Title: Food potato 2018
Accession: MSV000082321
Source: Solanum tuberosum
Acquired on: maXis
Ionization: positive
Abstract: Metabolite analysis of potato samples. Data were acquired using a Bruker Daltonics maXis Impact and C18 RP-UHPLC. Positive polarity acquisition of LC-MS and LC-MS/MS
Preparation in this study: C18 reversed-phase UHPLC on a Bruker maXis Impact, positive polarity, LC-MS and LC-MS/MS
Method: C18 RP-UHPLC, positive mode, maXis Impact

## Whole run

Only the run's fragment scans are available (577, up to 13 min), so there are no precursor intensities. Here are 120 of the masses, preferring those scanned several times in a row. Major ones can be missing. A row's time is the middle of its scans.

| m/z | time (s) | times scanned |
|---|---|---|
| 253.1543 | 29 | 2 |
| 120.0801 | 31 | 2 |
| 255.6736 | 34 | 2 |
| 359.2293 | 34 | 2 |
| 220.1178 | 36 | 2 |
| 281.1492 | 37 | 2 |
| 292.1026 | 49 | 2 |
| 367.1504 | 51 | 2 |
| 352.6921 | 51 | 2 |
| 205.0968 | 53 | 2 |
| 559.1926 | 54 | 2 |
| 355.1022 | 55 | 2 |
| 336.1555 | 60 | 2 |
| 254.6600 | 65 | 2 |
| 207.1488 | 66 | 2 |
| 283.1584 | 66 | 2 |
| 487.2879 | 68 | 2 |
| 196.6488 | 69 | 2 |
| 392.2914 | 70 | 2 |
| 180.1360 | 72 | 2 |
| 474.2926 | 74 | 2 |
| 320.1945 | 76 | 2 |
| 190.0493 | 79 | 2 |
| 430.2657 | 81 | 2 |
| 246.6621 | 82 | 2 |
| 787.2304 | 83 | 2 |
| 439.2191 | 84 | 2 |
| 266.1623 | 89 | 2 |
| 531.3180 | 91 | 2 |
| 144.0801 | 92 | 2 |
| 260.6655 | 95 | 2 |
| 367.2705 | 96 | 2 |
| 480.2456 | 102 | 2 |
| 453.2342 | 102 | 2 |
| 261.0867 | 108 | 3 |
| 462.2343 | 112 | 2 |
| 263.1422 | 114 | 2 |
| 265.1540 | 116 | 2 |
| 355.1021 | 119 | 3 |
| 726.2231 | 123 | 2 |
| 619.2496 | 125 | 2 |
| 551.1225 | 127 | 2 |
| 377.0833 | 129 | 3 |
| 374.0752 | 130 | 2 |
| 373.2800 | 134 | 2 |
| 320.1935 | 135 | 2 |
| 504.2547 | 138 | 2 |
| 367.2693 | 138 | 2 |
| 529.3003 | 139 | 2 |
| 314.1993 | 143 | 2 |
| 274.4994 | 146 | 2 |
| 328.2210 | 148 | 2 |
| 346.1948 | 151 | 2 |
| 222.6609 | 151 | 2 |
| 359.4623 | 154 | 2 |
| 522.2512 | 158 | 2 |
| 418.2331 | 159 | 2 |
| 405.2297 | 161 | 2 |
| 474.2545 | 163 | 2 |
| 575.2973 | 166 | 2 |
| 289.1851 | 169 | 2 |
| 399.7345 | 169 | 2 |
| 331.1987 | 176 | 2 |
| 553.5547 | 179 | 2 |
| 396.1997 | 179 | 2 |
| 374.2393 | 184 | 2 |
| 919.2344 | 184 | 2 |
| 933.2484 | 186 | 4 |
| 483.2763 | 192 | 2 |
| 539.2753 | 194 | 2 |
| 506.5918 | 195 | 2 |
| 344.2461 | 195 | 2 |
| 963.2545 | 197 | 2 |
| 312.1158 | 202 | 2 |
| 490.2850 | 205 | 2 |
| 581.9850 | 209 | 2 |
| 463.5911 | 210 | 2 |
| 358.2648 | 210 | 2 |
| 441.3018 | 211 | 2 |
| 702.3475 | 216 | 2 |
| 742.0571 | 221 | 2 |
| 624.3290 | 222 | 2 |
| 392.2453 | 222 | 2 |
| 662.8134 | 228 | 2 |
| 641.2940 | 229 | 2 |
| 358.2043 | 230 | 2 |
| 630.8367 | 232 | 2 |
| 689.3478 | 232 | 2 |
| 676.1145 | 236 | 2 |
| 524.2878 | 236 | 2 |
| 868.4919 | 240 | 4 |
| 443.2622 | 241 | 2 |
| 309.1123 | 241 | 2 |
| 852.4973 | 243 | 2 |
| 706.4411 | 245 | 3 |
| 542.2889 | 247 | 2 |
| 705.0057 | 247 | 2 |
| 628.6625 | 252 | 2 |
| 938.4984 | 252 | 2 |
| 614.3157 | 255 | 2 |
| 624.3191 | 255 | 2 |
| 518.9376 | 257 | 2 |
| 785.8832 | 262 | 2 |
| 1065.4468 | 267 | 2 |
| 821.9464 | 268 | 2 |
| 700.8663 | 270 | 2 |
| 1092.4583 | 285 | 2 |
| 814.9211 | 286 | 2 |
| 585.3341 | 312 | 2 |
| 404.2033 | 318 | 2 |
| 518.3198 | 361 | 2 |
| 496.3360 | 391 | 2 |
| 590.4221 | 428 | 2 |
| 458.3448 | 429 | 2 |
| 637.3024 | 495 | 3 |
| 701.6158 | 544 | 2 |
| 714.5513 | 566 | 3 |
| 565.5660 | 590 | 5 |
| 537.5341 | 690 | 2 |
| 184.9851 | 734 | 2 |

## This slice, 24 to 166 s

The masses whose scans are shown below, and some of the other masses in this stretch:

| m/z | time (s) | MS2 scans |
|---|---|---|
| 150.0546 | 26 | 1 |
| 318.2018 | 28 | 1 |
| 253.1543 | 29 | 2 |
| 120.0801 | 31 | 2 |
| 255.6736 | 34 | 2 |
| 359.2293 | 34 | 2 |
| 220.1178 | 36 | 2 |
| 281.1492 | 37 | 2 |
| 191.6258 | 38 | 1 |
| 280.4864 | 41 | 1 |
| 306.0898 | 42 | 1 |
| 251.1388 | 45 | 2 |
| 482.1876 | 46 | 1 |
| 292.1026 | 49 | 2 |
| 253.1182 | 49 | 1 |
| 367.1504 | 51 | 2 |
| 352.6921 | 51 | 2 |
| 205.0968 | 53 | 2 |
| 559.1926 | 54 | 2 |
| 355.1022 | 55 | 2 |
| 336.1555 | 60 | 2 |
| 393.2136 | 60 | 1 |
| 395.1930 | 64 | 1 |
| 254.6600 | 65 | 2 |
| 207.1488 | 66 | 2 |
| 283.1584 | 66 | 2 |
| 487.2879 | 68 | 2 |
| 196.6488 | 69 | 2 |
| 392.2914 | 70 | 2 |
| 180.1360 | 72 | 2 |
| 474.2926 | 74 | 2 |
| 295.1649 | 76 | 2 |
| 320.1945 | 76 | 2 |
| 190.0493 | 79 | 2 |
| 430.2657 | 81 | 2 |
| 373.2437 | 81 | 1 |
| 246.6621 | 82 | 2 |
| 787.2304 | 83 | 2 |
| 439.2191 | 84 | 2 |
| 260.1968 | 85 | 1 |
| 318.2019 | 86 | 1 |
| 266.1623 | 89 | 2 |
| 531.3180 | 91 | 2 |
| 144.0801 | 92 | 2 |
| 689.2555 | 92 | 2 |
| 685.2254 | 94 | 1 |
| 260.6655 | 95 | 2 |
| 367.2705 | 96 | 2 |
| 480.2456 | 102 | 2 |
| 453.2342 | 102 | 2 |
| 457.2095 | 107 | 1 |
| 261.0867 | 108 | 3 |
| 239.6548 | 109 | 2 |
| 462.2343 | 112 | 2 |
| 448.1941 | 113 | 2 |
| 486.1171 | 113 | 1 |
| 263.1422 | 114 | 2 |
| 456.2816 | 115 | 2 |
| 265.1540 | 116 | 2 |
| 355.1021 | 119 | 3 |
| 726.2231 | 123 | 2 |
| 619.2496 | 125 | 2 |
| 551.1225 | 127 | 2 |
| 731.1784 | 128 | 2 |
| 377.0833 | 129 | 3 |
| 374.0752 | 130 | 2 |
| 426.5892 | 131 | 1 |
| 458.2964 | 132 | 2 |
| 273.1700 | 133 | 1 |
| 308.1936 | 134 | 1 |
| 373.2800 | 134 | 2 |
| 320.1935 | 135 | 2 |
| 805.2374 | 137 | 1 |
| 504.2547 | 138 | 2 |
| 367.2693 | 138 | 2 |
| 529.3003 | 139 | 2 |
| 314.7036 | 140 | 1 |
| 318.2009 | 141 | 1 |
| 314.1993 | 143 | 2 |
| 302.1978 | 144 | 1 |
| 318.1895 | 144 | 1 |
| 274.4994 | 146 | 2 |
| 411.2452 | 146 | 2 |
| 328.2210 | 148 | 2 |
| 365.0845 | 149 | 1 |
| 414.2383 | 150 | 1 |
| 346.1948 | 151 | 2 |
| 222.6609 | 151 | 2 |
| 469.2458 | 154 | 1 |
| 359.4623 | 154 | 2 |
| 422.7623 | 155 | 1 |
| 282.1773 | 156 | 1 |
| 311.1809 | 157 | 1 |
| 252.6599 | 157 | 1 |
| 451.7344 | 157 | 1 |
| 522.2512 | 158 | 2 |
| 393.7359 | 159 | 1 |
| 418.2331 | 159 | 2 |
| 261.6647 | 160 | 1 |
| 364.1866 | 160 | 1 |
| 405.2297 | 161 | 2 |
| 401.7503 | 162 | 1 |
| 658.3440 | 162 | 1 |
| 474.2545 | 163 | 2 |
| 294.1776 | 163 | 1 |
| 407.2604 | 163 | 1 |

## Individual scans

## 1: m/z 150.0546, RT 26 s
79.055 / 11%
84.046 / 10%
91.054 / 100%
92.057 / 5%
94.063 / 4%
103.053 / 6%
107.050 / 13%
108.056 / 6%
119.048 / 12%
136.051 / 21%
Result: Ion formula C8H8NO2+; adduct and structure open. (p = 0.95).
Fragment ions:
m/z 79.055 C6H7+ loss of C2HNO2
m/z 91.054 C7H7+ loss of CHNO2
m/z 107.050 C7H7O+ loss of HNCO

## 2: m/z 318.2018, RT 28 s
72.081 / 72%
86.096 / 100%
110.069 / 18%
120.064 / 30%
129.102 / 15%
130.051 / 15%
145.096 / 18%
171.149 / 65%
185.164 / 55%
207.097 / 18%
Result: Ion formula probably C14H28N3O5+. (p = 0.55).
Fragment ions:
m/z 72.081 C4H10N+
m/z 86.096 C5H12N+
m/z 120.064 C4H10NO3+
m/z 130.051 C5H8NO3+
m/z 145.096 C6H13N2O2+
m/z 171.149 C9H19N2O+
m/z 185.164 C10H21N2O+
m/z 207.097 C7H15N2O5+
Possible structures for C14H27N3O5 [M+H]+ (probability):
15% Val-Leu-Ser, CC(C)CC(NC(=O)C(N)C(C)C)C(=O)NC(CO)C(=O)O
9% Leu-Val-Ser, CC(C)CC(N)C(=O)NC(C(=O)NC(CO)C(=O)O)C(C)C
4% Val-Ile-Ser, CCC(C)C(NC(=O)C(N)C(C)C)C(=O)NC(CO)C(=O)O
4% Leu-Ser-Val, CC(C)CC(N)C(=O)NC(CO)C(=O)NC(C(=O)O)C(C)C
4% Ile-Val-Ser, CCC(C)C(N)C(=O)NC(C(=O)NC(CO)C(=O)O)C(C)C
64% something else

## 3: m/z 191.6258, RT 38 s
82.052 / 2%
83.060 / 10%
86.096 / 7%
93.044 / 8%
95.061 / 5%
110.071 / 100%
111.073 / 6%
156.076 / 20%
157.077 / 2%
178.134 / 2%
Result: Unassigned.

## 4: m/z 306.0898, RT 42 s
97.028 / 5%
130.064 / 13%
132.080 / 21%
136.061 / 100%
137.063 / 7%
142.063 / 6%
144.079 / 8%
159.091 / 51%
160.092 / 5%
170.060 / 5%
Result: Candidate ion formulas, none certain: C14H16N3O3S+, score 0.81. The first would be C14H15N3O3S as [M+H]+. Under C14H16N3O3S+: fragment formulas: 170.060 C11H8NO+, 159.091 C10H11N2+, 144.079 C10H10N+, 132.080 C9H10N+, 130.064 C9H8N+, 97.028 C5H5O2+.

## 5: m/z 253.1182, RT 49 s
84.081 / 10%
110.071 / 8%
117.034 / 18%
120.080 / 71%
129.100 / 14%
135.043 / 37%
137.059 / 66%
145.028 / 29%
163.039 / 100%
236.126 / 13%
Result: [M+H]+ of C12H16N2O4; probably Ser-phe, NC(CO)C(=O)NC(Cc1ccccc1)C(=O)O or a near isomer. (p = 0.78).
Fragment ions:
m/z 84.081 C5H10N+
m/z 117.034 C8H5O+
m/z 135.043 C8H7O2+
m/z 137.059 C8H9O2+
m/z 145.028 C9H5O2+
m/z 163.039 C9H7O3+ loss of C3H10N2O
Possible structures for C12H16N2O4 [M+H]+ (probability):
42% Ser-phe, NC(CO)C(=O)NC(Cc1ccccc1)C(=O)O
58% something else

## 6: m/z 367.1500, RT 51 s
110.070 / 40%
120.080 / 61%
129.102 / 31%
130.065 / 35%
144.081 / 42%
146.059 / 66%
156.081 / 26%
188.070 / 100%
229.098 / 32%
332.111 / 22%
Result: Tentatively 1-beta-D-Glucopyranosyl-L-tryptophan, NC(Cc1cn(C2OC(CO)C(O)C(O)C2O)c2ccccc12)C(=O)O or a related isomer (C17H22N2O7, [M+H]+). (p = 0.68).
Fragment ions:
m/z 130.065 C9H8N+
m/z 144.081 C10H10N+
m/z 146.059 C9H8NO+
m/z 156.081 C11H10N+
m/z 188.070 C11H10NO2+
m/z 229.098 C13H13N2O2+
m/z 332.111 C17H18NO6+ loss of H2O + NH3
Possible structures for C17H22N2O7 [M+H]+ (probability):
14% 1-beta-D-Glucopyranosyl-L-tryptophan, NC(Cc1cn(C2OC(CO)C(O)C(O)C2O)c2ccccc12)C(=O)O
86% something else

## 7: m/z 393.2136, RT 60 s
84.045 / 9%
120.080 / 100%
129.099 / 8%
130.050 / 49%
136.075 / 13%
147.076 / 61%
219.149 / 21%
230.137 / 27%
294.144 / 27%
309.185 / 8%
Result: Tentatively Val-Phe-Gln, CC(C)C(N)C(=O)NC(Cc1ccccc1)C(=O)NC(CCC(N)=O)C(=O)O or a related isomer (C19H28N4O5, [M+H]+). (p = 0.67).
Fragment ions:
m/z 84.045 C4H6NO+
m/z 130.050 C5H8NO3+
m/z 147.076 C5H11N2O3+
m/z 219.149 C13H19N2O+
m/z 230.137 C11H20NO4+
m/z 294.144 C14H20N3O4+ loss of C5H9NO

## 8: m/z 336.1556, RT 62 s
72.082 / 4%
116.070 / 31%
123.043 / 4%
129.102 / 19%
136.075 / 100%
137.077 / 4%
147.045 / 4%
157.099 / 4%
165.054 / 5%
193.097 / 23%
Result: Tentatively Gly-Tyr-Pro, NCC(=O)NC(Cc1ccc(O)cc1)C(=O)N1CCCC1C(=O)O or a related isomer (C16H21N3O5, [M+H]+). (p = 0.51).
Fragment ions:
m/z 116.070 C5H10NO2+
m/z 165.054 C9H9O3+
m/z 193.097 C10H13N2O2+
Possible structures for C16H21N3O5 [M+H]+ (probability):
43% Gly-Tyr-Pro, NCC(=O)NC(Cc1ccc(O)cc1)C(=O)N1CCCC1C(=O)O
5% Tyr-Gly-Pro, NC(Cc1ccc(O)cc1)C(=O)NCC(=O)N1CCCC1C(=O)O
52% something else

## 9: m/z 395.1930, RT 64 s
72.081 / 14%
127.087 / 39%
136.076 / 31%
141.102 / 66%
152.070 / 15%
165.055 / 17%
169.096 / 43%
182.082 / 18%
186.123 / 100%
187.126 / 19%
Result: [M+H]+ of C18H26N4O6; probably Asn-Val-Tyr, CC(C)C(NC(=O)C(N)CC(N)=O)C(=O)NC(Cc1ccc(O)cc1)C(=O)O or a near isomer. (p = 0.70).
Fragment ions:
m/z 72.081 C4H10N+
m/z 127.087 C6H11N2O+
m/z 141.102 C7H13N2O+
m/z 152.070 C8H10NO2+
m/z 165.055 C9H9O3+
m/z 169.096 C8H13N2O2+
m/z 186.123 C8H16N3O2+

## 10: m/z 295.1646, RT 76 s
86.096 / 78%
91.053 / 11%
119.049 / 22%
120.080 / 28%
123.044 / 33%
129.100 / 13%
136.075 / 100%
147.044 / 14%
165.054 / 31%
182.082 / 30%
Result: Tentatively H-Leu-Tyr-OH, CC(C)CC(N)C(=O)NC(Cc1ccc(O)cc1)C(=O)O or a related isomer (C15H22N2O4, [M+H]+). (p = 0.57).
Fragment ions:
m/z 86.096 C5H12N+
m/z 91.053 C7H7+
m/z 119.049 C8H7O+
m/z 123.044 C7H7O2+
m/z 147.044 C9H7O2+
m/z 165.054 C9H9O3+

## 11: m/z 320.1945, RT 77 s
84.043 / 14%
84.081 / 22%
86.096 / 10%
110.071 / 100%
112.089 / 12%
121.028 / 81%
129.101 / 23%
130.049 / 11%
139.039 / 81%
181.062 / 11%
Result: Small ions: 130.049 C5H8NO3+, 86.096 C5H12N+, 84.081 C5H10N+. Often a marker: 84.081 (lysine or pipecolate immonium); isomers are possible.

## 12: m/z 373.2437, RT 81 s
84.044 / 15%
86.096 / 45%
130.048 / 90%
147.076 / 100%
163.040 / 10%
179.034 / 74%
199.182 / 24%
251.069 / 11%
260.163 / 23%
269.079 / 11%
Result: Likely formula C17H32N4O5 ([M+H]+, ion C17H33N4O5+). (p = 0.96).
Fragment ions:
m/z 84.044 C4H6NO+
m/z 86.096 C5H12N+
m/z 130.048 C5H8NO3+
m/z 147.076 C5H11N2O3+
m/z 260.163 C16H22NO2+
Possible structures for C17H32N4O5 [M+H]+ (probability):
12% Leu-Leu-Gln, CC(C)CC(N)C(=O)NC(CC(C)C)C(=O)NC(CCC(N)=O)C(=O)O
9% Ile-Ile-Gln, CCC(C)C(N)C(=O)NC(C(=O)NC(CCC(N)=O)C(=O)O)C(C)CC
8% Leu-Ile-Gln, CCC(C)C(NC(=O)C(N)CC(C)C)C(=O)NC(CCC(N)=O)C(=O)O
7% Ile-Leu-Gln, CCC(C)C(N)C(=O)NC(CC(C)C)C(=O)NC(CCC(N)=O)C(=O)O
64% something else

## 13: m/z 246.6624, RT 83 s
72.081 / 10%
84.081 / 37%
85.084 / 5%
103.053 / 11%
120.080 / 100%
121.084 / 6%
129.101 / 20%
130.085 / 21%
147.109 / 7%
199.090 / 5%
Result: No confident match or formula.

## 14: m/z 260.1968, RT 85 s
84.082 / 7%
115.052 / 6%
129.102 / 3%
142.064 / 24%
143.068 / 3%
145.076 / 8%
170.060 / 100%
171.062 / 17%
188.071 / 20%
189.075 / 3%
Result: Small ions: 84.082 C5H10N+.

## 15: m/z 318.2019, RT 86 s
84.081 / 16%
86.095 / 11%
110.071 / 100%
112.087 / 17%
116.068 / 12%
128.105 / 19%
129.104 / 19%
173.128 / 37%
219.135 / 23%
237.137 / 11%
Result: Likely formula C14H27N3O5 ([M+H]+, ion C14H28N3O5+). This scan alone may not settle the call. (p = 0.89).
Fragment ions:
m/z 84.081 C5H10N+
m/z 110.071 C5H8N3+
m/z 112.087 C5H10N3+
m/z 128.105 C7H14NO+
m/z 173.128 C8H17N2O2+
Possible structures for C14H27N3O5 [M+H]+ (probability):
40% Val-Thr-Val, CC(C)C(N)C(=O)NC(C(=O)NC(C(=O)O)C(C)C)C(C)O
60% something else

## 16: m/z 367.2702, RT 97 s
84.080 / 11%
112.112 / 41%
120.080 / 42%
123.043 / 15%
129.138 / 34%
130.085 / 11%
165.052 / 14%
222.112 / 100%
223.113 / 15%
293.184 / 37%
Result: Tentatively NCCCNCCCCNCCCNC(=O)CCc1ccc(O)c(O)c1 or a related isomer (C19H34N4O3, [M+H]+). (p = 0.53).
Fragment ions:
m/z 84.080 C5H10N+
m/z 112.112 C7H14N+
m/z 123.043 C7H7O2+
m/z 129.138 C7H17N2+
m/z 130.085 C6H12NO2+
m/z 222.112 C12H16NO3+
m/z 293.184 C16H25N2O3+ loss of C3H10N2
Possible structures for C19H34N4O3 [M+H]+ (probability):
44% NCCCNCCCCNCCCNC(=O)CCc1ccc(O)c(O)c1
5% NCCCNCCCCN(CCCN)C(=O)CCc1ccc(O)c(O)c1
51% something else

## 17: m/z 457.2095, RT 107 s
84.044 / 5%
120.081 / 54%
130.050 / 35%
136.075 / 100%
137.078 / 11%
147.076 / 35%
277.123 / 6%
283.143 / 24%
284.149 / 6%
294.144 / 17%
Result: Likely formula C23H28N4O6 ([M+H]+, ion C23H29N4O6+). (p = 0.73).
Fragment ions:
m/z 84.044 C4H6NO+
m/z 130.050 C5H8NO3+
m/z 147.076 C5H11N2O3+
m/z 277.123 C19H17O2+
m/z 283.143 C17H19N2O2+
m/z 294.144 C14H20N3O4+
Possible structures for C23H28N4O6 [M+H]+ (probability):
29% Tyr-Phe-Gln, NC(=O)CCC(NC(=O)C(Cc1ccccc1)NC(=O)C(N)Cc1ccc(O)cc1)C(=O)O
11% Phe-Tyr-Gln, NC(=O)CCC(NC(=O)C(Cc1ccc(O)cc1)NC(=O)C(N)Cc1ccccc1)C(=O)O
60% something else

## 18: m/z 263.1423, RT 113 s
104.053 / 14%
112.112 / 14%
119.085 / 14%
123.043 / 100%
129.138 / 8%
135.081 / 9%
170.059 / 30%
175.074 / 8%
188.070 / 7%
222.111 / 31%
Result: Small ions: 135.081 C9H11O+, 129.138 C7H17N2+, 119.085 C9H11+, 112.112 C7H14N+.

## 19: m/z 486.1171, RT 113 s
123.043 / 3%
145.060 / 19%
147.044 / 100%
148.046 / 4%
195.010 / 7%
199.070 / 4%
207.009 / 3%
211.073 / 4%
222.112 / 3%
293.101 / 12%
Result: Likely formula C19H23N3O10S ([M+H]+, ion C19H24N3O10S+). (p = 0.77). Class: Carboxylic acids and derivatives.
Fragment ions:
m/z 145.060 C5H9N2O3+
m/z 147.044 C9H7O2+
m/z 195.010 C9H7O3S+
m/z 293.101 C15H17O6+
Possible structures for C19H23N3O10S [M+H]+ (probability):
11% NC(CCC(=O)NC(CSC(=Cc1ccc(O)c(O)c1)C(=O)O)C(=O)NCC(=O)O)C(=O)O
89% something else

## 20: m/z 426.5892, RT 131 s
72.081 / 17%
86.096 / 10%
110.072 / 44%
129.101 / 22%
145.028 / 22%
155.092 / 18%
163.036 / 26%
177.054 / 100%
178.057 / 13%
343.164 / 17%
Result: Small ions: 86.096 C5H12N+, 72.081 C4H10N+.

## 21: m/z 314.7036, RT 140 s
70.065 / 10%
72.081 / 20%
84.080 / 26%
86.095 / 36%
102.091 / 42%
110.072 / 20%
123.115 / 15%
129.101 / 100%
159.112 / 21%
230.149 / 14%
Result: Small ions: 86.095 C5H12N+, 84.080 C5H10N+, 72.081 C4H10N+, 70.065 C4H8N+. Often a marker: 86.095 (leucine or isoleucine immonium), 84.080 (lysine or pipecolate immonium); isomers are possible.

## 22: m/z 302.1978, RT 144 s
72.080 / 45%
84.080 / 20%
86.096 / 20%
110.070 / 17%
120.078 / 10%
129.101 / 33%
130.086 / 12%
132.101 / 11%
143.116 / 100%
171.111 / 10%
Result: Small ions: 86.096 C5H12N+, 84.080 C5H10N+, 72.080 C4H10N+. Often a marker: 86.096 (leucine or isoleucine immonium), 84.080 (lysine or pipecolate immonium); isomers are possible.

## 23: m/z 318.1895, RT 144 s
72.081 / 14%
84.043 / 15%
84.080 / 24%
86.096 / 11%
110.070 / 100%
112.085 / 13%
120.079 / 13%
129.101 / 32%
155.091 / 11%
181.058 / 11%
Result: Ion formula probably C15H28NO6+. This spectrum alone may not be enough to confirm it. Some main peaks are unassigned, so the spectrum may be mixed.

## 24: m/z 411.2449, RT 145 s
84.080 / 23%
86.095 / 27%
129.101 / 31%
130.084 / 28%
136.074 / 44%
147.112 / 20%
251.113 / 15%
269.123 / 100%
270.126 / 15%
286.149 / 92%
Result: Small ions: 86.095 C5H12N+, 84.080 C5H10N+. Often a marker: 86.095 (leucine or isoleucine immonium), 84.080 (lysine or pipecolate immonium); isomers are possible.

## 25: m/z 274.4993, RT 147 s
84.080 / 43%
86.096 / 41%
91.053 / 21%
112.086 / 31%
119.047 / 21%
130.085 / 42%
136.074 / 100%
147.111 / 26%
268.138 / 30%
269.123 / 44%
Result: Unassigned.

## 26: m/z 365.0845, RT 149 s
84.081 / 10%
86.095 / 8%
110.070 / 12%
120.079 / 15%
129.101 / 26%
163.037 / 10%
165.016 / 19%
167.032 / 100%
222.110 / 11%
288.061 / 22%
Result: Small ions: 86.095 C5H12N+, 84.081 C5H10N+.

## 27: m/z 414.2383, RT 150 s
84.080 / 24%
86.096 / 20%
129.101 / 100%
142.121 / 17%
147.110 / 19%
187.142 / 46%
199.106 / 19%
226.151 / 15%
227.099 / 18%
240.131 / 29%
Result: Small ions: 86.096 C5H12N+, 84.080 C5H10N+. Often a marker: 86.096 (leucine or isoleucine immonium), 84.080 (lysine or pipecolate immonium); isomers are possible.

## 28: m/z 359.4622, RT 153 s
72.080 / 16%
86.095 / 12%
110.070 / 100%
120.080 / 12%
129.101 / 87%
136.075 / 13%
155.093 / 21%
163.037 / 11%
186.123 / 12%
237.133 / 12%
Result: Small ions: 86.095 C5H12N+, 72.080 C4H10N+.

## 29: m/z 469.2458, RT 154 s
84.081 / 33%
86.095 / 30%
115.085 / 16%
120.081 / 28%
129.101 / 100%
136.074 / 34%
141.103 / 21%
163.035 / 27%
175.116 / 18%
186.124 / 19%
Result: Small ions: 141.103 C7H13N2O+, 115.085 C5H11N2O+, 86.095 C5H12N+, 84.081 C5H10N+. Often a marker: 86.095 (leucine or isoleucine immonium), 84.081 (lysine or pipecolate immonium); isomers are possible.

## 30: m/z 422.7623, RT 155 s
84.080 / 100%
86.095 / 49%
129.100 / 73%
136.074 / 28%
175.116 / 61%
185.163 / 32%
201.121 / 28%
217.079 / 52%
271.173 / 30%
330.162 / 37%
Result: Small ions: 86.095 C5H12N+, 84.080 C5H10N+. Often a marker: 86.095 (leucine or isoleucine immonium), 84.080 (lysine or pipecolate immonium); isomers are possible.

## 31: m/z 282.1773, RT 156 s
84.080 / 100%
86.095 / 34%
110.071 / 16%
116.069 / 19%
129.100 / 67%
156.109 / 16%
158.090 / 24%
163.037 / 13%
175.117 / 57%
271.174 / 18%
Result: Small ions: 116.069 C5H10NO2+, 86.095 C5H12N+, 84.080 C5H10N+. Often a marker: 86.095 (leucine or isoleucine immonium), 84.080 (lysine or pipecolate immonium); isomers are possible.

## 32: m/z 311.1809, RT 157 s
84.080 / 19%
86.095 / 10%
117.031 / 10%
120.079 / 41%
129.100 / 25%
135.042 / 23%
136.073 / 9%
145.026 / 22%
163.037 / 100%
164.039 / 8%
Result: Small ions: 86.095 C5H12N+, 84.080 C5H10N+. Often a marker: 84.080 (lysine or pipecolate immonium); isomers are possible.

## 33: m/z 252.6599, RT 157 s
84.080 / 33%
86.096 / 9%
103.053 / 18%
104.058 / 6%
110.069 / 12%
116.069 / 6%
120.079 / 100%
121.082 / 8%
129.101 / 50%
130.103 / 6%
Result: No confident match or formula.

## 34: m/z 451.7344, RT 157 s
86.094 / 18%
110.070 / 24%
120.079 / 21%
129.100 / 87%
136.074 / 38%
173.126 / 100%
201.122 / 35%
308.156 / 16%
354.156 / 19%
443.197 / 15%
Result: Not annotated.

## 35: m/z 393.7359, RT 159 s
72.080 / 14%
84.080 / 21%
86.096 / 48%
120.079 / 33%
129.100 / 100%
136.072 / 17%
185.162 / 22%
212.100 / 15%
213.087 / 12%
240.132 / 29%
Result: Small ions: 86.096 C5H12N+, 84.080 C5H10N+, 72.080 C4H10N+. Often a marker: 86.096 (leucine or isoleucine immonium), 84.080 (lysine or pipecolate immonium); isomers are possible.

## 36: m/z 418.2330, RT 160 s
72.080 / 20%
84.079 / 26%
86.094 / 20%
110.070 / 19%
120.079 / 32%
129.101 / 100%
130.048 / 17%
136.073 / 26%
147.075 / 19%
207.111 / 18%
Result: Small ions: 147.075 C5H11N2O3+, 84.079 C5H10N+, 72.080 C4H10N+. Often a marker: 84.079 (lysine or pipecolate immonium); isomers are possible.

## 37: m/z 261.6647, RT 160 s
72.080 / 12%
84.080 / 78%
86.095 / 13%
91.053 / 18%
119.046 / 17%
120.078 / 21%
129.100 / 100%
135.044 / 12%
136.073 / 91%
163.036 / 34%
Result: No annotation.

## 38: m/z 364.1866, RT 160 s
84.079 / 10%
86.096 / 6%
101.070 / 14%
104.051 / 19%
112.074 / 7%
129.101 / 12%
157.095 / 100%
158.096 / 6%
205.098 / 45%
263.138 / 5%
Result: Small ions: 101.070 C4H9N2O+, 86.096 C5H12N+.

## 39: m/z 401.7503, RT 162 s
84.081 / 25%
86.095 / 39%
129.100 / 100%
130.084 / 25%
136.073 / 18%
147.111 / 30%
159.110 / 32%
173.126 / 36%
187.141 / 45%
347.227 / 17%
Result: Small ions: 147.111 C6H15N2O2+, 86.095 C5H12N+, 84.081 C5H10N+. Often a marker: 86.095 (leucine or isoleucine immonium), 84.081 (lysine or pipecolate immonium); isomers are possible.

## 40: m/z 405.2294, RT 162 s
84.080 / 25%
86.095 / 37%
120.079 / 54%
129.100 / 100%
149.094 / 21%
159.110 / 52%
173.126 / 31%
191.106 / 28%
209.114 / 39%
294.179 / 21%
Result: Likely formula C17H32N4O7 ([M+H]+, ion C17H33N4O7+). This scan alone may not settle the call. (p = 0.92).
Fragment ions:
m/z 84.080 C5H10N+
m/z 86.095 C5H12N+
m/z 149.094 C10H13O+
m/z 173.126 C8H17N2O2+
m/z 191.106 C12H15O2+
m/z 209.114 C7H17N2O5+
m/z 294.179 C15H24N3O3+
Possible structures for C17H32N4O7 [M+H]+ (probability):
14% CC(C)CC(NC(=O)C(CO)NC(=O)C(NC(=O)C(N)CO)C(C)C)C(=O)O (in silico)
5% CCC(C)C(NC(=O)C(CO)NC(=O)C(NC(=O)C(N)CO)C(C)C)C(=O)O (in silico)
81% something else

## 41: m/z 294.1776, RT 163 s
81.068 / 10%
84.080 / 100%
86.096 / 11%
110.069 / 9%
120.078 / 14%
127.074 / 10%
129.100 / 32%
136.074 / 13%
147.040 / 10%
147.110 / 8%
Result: Small ions: 86.096 C5H12N+, 84.080 C5H10N+. Often a marker: 84.080 (lysine or pipecolate immonium); isomers are possible.

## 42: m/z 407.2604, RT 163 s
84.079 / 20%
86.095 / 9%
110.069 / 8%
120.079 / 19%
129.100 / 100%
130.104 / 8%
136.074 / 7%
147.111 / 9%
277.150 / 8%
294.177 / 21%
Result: Ion formula probably C21H35N4O4+. This scan alone may not settle the call.

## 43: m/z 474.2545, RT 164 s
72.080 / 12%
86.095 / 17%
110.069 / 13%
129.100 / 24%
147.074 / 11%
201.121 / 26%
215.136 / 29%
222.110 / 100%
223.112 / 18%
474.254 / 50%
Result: Likely Di-dihydrocaffeoyl spermidine, O=C(CCc1ccc(O)c(O)c1)NCCCCNCCCNC(=O)CCc1ccc(O)c(O)c1 (C25H35N3O6, [M+H]+). (p = 0.75). Class: Phenols. This scan alone may not settle the call.
Fragment ions:
m/z 72.080 C4H10N+
m/z 86.095 C5H12N+
m/z 201.121 C9H17N2O3+
m/z 215.136 C10H19N2O3+
m/z 222.110 C12H16NO3+ (*CCCNC(=O)CCc1ccc(O)c(O)c1)
m/z 474.254 C25H36N3O6+ (precursor)
Possible structures for C25H35N3O6 [M+H]+ (probability):
75% Di-dihydrocaffeoyl spermidine, O=C(CCc1ccc(O)c(O)c1)NCCCCNCCCNC(=O)CCc1ccc(O)c(O)c1
5% NCCCCN(CCCNC(=O)CCc1ccc(O)c(O)c1)C(=O)CCc1ccc(O)c(O)c1
3% NCCCNCCCCN(C(=O)CCc1ccc(O)c(O)c1)C(=O)CCc1ccc(O)c(O)c1
3% NCCCN(CCCCNC(=O)CCc1ccc(O)c(O)c1)C(=O)CCc1ccc(O)c(O)c1
14% something else

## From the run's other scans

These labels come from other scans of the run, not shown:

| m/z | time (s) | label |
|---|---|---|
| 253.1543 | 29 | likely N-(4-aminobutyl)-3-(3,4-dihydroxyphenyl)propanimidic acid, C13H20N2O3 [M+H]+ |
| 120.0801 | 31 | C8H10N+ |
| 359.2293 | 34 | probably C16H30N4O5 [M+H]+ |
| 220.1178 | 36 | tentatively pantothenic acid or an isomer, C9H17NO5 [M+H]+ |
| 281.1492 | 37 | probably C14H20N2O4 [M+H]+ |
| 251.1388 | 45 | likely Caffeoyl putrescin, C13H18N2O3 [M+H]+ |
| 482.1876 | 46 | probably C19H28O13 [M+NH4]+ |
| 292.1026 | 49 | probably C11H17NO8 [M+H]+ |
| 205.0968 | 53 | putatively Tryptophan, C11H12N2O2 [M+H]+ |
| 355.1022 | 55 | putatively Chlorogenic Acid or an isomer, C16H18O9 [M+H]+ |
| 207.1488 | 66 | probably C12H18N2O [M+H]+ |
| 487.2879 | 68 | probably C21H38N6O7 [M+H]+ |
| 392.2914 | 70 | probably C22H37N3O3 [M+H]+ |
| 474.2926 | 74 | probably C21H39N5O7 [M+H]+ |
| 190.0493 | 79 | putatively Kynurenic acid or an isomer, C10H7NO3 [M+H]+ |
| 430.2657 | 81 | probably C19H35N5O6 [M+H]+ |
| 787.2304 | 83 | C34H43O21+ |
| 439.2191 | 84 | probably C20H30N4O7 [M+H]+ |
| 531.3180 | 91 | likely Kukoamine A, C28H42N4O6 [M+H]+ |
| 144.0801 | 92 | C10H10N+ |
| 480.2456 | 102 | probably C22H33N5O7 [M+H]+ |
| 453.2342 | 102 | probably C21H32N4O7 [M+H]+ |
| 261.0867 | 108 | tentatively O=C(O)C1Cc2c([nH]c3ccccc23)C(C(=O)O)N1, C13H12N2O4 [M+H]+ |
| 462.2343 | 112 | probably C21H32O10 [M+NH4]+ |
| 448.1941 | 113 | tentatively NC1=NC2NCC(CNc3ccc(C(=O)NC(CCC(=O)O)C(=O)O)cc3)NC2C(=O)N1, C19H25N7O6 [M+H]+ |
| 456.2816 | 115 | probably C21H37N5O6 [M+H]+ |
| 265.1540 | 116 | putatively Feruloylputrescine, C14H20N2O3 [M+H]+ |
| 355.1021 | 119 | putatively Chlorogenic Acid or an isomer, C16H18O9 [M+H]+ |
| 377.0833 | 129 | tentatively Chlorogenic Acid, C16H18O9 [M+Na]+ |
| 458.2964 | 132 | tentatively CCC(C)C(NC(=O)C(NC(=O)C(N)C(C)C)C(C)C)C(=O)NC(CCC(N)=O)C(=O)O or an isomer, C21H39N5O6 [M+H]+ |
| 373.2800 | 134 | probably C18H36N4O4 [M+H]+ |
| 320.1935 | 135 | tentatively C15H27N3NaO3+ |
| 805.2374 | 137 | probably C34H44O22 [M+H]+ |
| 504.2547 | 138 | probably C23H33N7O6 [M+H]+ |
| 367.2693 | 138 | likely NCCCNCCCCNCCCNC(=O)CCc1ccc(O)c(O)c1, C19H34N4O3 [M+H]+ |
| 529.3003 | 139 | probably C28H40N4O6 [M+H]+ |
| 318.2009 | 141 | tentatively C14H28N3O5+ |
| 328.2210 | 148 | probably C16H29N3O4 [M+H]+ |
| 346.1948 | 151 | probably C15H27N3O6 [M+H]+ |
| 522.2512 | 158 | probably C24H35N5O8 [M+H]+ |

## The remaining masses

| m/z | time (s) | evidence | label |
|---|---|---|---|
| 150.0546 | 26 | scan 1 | C8H8NO2+ |
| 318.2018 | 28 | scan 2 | tentatively C14H28N3O5+ |
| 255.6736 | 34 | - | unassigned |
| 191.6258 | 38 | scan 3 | unassigned |
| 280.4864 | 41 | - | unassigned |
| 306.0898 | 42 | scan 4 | unassigned |
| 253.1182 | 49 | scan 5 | likely Ser-phe or an isomer, C12H16N2O4 [M+H]+ |
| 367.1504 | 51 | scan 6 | tentatively 1-beta-D-Glucopyranosyl-L-tryptophan or an isomer, C17H22N2O7 [M+H]+ |
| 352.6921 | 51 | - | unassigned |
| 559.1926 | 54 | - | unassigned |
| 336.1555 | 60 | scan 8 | tentatively Gly-Tyr-Pro or an isomer, C16H21N3O5 [M+H]+ |
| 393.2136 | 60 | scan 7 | tentatively Val-Phe-Gln or an isomer, C19H28N4O5 [M+H]+ |
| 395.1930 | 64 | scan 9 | likely Asn-Val-Tyr or an isomer, C18H26N4O6 [M+H]+ |
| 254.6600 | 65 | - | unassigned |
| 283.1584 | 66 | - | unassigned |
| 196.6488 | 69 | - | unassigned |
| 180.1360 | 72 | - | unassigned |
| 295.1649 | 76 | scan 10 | tentatively H-Leu-Tyr-OH or an isomer, C15H22N2O4 [M+H]+ |
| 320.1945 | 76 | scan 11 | unassigned |
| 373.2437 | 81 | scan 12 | probably C17H32N4O5 [M+H]+ |
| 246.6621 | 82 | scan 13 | unassigned |
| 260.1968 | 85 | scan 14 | unassigned |
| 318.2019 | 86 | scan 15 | probably C14H27N3O5 [M+H]+ |
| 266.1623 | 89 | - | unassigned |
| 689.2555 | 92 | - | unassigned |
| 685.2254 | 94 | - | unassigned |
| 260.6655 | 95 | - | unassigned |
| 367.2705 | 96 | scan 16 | tentatively NCCCNCCCCNCCCNC(=O)CCc1ccc(O)c(O)c1 or an isomer, C19H34N4O3 [M+H]+ |
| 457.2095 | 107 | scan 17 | probably C23H28N4O6 [M+H]+ |
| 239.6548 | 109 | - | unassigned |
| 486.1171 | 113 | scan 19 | probably C19H23N3O10S [M+H]+ |
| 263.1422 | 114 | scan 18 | unassigned |
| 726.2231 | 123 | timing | probably [2M+NH4]+ of the molecule that gives 355.1021 (putatively Chlorogenic Acid or an isomer) |
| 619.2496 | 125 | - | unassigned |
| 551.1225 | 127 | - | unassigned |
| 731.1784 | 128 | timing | probably [2M+Na]+ of the molecule that gives 377.0833 (tentatively Chlorogenic Acid) |
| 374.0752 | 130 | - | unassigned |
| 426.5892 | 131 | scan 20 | unassigned |
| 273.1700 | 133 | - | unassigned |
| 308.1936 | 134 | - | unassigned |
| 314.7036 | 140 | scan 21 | unassigned |
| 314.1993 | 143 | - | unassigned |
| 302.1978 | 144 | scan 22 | unassigned |
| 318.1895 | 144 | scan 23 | tentatively C15H28NO6+ (the spectrum may be mixed) |
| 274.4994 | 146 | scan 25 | unassigned |
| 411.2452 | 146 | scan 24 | unassigned |
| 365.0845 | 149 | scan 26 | unassigned |
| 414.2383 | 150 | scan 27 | unassigned |
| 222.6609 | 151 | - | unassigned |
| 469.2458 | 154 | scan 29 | unassigned |
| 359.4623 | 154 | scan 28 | unassigned |
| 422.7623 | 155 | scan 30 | unassigned |
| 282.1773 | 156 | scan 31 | unassigned |
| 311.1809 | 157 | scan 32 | unassigned |
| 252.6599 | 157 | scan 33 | unassigned |
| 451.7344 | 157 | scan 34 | unassigned |
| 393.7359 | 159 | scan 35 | unassigned |
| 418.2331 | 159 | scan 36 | unassigned |
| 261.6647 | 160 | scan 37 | unassigned |
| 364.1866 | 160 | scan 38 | unassigned |
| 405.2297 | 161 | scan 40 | probably C17H32N4O7 [M+H]+ |
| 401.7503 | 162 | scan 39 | unassigned |
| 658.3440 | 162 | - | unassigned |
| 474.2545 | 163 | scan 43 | likely Di-dihydrocaffeoyl spermidine, C25H35N3O6 [M+H]+ |
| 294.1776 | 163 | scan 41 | unassigned |
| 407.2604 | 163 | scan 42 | tentatively C21H35N4O4+ |

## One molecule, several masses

- At 119 s, 2 masses probably come from one molecule, putatively Chlorogenic Acid or an isomer (C16H18O9): 355.1021 [M+H]+ and 726.2231 [2M+NH4]+.
- At 129 s, 2 masses probably come from one molecule, tentatively Chlorogenic Acid (C16H18O9): 377.0833 [M+Na]+ and 731.1784 [2M+Na]+.